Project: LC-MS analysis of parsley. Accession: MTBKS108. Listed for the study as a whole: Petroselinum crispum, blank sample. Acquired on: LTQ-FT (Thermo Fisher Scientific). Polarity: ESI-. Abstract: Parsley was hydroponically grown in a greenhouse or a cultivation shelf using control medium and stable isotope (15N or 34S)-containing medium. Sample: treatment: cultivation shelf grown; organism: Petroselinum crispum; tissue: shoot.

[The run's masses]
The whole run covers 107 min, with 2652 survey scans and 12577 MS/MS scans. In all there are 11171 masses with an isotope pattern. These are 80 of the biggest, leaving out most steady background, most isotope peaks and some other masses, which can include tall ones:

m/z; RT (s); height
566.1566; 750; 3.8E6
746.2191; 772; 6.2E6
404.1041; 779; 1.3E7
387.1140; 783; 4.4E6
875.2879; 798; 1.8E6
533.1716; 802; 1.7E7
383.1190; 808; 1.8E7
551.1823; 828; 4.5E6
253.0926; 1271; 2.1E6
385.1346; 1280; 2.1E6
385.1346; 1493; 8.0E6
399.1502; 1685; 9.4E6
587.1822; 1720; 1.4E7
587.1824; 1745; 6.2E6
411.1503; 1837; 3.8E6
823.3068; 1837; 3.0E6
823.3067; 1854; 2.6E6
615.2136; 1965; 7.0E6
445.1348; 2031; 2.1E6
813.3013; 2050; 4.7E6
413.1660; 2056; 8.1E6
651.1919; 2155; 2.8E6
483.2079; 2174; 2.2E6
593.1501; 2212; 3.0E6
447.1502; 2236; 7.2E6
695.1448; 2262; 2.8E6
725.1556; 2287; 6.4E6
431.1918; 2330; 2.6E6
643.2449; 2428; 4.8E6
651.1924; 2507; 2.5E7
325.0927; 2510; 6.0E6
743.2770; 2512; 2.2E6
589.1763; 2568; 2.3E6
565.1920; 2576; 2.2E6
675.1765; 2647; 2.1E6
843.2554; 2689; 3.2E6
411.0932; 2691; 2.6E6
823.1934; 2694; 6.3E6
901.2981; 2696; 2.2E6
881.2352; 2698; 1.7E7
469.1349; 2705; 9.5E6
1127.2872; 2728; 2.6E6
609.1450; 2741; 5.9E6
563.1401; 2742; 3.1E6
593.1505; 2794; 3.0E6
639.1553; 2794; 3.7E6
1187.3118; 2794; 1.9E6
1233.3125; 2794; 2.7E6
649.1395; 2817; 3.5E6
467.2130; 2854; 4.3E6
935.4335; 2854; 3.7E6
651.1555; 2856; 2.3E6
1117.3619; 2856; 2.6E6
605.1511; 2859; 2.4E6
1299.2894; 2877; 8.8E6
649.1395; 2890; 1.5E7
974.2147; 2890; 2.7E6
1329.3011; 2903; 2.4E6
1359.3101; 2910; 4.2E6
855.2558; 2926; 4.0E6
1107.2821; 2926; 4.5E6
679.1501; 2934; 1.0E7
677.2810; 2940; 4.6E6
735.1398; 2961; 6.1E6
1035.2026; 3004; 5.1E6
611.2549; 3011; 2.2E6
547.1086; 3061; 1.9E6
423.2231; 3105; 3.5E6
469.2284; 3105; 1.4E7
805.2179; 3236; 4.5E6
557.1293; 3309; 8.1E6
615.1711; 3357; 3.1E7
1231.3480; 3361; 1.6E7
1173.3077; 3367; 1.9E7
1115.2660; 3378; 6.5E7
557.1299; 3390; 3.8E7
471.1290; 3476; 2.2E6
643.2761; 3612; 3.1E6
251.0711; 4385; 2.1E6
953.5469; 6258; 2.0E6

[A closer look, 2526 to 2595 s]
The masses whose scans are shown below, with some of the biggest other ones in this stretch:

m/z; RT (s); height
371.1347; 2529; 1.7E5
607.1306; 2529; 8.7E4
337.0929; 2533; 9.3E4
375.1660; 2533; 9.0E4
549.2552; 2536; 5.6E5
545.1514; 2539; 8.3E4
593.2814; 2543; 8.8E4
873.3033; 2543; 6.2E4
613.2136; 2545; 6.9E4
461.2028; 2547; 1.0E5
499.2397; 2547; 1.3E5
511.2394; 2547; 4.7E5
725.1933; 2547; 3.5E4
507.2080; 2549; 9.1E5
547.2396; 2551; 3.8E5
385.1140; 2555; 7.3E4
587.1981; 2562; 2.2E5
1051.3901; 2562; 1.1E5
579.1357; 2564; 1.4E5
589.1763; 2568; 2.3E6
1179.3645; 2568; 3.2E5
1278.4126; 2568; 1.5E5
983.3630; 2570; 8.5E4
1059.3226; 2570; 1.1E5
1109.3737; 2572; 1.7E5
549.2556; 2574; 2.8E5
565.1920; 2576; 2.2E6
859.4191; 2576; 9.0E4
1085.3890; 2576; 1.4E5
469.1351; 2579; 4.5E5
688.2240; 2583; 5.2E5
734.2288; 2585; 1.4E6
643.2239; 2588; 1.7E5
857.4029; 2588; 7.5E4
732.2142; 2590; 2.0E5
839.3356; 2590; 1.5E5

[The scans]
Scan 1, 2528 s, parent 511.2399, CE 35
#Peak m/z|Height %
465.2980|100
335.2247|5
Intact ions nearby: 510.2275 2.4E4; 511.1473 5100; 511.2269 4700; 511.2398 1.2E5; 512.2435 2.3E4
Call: Tentative composition C22H39O13-. A better scan would help confirm this. Much of the strong signal is not assigned to this ion.

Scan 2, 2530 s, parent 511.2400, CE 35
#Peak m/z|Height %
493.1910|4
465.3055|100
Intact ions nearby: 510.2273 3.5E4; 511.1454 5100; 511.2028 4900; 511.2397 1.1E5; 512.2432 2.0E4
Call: Tentative composition C22H39O13-. A better scan would help confirm this. Much of the strong signal is not assigned to this ion.

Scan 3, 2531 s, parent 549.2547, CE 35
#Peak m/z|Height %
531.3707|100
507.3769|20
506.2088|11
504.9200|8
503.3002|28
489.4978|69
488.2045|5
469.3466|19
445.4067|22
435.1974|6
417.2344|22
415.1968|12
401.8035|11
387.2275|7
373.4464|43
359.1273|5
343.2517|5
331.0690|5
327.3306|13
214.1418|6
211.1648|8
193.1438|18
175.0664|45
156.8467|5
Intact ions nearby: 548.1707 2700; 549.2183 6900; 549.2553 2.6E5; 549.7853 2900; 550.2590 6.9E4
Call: Tentative composition C25H41O13-. Much of the strong signal is not assigned to this ion.

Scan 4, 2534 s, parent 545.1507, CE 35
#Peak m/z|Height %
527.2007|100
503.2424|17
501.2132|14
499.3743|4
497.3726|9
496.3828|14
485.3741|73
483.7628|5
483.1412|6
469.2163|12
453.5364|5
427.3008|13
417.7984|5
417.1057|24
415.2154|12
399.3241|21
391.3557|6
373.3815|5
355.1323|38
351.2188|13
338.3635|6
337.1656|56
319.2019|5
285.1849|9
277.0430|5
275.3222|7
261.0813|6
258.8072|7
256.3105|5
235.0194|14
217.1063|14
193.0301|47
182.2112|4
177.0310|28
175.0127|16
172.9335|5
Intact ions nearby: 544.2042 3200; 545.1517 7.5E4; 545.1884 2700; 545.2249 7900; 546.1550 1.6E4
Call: Tentative composition C23H29O15-. Much of the strong signal is not assigned to this ion.

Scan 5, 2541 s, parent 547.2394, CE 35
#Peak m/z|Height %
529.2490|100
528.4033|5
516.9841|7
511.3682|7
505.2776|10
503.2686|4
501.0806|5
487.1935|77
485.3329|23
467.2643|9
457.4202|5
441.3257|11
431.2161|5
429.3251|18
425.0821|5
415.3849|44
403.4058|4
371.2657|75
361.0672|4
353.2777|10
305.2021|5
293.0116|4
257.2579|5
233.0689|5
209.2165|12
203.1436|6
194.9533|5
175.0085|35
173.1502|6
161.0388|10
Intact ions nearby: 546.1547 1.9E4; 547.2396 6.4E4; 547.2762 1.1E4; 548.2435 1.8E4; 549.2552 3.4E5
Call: Tentative composition C25H39O13-. Another ion of the same compound would help confirm this. Much of the strong signal is not assigned to this ion.

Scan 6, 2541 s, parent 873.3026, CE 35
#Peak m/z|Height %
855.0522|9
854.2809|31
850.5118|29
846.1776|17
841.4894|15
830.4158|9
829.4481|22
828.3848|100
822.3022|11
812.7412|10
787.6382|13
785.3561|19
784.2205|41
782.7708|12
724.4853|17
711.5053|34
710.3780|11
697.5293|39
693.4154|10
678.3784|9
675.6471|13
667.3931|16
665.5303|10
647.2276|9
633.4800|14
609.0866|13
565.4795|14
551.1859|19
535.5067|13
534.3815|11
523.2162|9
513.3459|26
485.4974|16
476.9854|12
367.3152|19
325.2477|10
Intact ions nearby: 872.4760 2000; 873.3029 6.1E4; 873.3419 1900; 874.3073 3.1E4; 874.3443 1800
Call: Tentative composition C39H53O22-. Much of the strong signal is not assigned to this ion.

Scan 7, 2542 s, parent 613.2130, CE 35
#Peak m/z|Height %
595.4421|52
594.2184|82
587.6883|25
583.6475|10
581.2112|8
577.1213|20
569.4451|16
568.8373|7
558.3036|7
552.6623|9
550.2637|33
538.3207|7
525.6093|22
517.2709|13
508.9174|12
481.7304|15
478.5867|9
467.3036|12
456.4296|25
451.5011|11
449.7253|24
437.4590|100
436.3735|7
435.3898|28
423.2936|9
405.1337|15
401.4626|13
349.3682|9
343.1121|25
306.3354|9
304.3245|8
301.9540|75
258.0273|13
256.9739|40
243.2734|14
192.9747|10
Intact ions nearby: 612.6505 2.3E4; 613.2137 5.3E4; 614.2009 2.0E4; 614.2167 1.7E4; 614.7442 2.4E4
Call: Tentative composition C28H37O15-. A better scan would help confirm this. Much of the strong signal is not assigned to this ion.

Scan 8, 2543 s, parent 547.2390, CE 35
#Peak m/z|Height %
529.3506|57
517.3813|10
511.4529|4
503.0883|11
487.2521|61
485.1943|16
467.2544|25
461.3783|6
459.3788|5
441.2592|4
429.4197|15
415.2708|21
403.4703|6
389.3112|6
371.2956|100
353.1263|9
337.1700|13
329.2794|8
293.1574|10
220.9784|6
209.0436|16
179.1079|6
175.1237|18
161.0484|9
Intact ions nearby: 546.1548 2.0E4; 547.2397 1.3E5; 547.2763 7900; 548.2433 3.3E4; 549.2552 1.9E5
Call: Tentative composition C25H39O13-. Another ion of the same compound would help confirm this. Much of the strong signal is not assigned to this ion.

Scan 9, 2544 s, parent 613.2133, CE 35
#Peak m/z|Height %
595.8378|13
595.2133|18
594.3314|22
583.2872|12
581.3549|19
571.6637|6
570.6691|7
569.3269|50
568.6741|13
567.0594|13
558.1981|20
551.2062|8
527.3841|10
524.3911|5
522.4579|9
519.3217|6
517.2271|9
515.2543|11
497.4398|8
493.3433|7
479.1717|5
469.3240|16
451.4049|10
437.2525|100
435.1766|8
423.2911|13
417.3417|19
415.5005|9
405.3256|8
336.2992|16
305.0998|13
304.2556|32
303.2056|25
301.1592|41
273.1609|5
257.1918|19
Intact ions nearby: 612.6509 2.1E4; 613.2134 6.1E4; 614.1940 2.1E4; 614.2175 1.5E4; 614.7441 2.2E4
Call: Tentative composition C28H37O15-. Much of the strong signal is not assigned to this ion.

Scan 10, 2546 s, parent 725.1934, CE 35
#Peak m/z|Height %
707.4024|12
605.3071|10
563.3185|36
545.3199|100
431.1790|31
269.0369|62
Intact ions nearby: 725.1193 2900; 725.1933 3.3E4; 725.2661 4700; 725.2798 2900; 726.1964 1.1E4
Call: Tentative composition C32H37O19-. Another ion of the same compound would help confirm this. Much of the strong signal is not assigned to this ion.

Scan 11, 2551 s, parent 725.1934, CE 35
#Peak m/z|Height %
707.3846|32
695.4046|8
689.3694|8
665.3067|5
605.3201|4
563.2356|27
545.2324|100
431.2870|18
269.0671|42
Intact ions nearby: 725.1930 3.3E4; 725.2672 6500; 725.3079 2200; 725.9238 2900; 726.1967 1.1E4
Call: Tentative composition C32H37O19-. Another ion of the same compound would help confirm this. Much of the strong signal is not assigned to this ion.

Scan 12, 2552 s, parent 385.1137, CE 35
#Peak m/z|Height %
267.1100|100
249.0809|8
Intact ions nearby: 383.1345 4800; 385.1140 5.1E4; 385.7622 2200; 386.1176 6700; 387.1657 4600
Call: Tentative composition C17H21O10-. A better scan would help confirm this.

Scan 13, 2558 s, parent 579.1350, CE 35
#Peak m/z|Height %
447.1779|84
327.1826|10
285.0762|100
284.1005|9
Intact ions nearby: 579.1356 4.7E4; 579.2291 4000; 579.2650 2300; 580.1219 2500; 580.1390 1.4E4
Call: Tentative composition C26H27O15-. (p = 0.77)

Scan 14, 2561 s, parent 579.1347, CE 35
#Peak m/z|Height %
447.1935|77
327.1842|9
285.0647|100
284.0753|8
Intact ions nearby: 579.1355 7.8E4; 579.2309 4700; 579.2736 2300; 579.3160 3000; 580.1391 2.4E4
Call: Tentative composition C26H27O15-. A better scan would help confirm this. Much of the strong signal is not assigned to this ion.

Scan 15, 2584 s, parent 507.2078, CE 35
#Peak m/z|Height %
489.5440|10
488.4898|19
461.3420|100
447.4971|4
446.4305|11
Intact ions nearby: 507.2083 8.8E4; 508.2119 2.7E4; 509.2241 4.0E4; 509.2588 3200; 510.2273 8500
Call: The ion is C22H35O13-. A better scan would help confirm this. Much of the strong signal is not assigned to this ion.

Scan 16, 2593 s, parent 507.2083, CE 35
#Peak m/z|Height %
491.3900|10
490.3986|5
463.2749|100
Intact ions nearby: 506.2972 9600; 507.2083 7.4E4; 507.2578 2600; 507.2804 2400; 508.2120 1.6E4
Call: Tentative composition C22H35O13-. A better scan would help confirm this. Much of the strong signal is not assigned to this ion.

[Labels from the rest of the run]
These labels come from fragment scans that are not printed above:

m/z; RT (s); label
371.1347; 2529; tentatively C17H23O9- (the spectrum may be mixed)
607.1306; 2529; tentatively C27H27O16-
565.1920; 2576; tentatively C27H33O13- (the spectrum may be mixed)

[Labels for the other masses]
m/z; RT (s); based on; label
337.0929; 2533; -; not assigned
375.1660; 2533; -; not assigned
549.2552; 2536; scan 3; tentatively C25H41O13- (the spectrum may be mixed)
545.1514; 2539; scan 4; tentatively C23H29O15- (the spectrum may be mixed)
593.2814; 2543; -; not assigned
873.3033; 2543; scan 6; tentatively C39H53O22- (the spectrum may be mixed)
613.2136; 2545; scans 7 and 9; tentatively C28H37O15- (the spectrum may be mixed)
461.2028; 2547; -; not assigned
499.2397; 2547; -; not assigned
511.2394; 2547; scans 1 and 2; tentatively C22H39O13- (the spectrum may be mixed)
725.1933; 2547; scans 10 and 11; tentatively C32H37O19- (the spectrum may be mixed)
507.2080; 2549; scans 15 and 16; probably C22H35O13- (the spectrum may be mixed)
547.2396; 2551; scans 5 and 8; tentatively C25H39O13- (the spectrum may be mixed)
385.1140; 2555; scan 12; tentatively C17H21O10-
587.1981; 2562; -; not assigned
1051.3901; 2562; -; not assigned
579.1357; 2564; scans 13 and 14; tentatively C26H27O15-
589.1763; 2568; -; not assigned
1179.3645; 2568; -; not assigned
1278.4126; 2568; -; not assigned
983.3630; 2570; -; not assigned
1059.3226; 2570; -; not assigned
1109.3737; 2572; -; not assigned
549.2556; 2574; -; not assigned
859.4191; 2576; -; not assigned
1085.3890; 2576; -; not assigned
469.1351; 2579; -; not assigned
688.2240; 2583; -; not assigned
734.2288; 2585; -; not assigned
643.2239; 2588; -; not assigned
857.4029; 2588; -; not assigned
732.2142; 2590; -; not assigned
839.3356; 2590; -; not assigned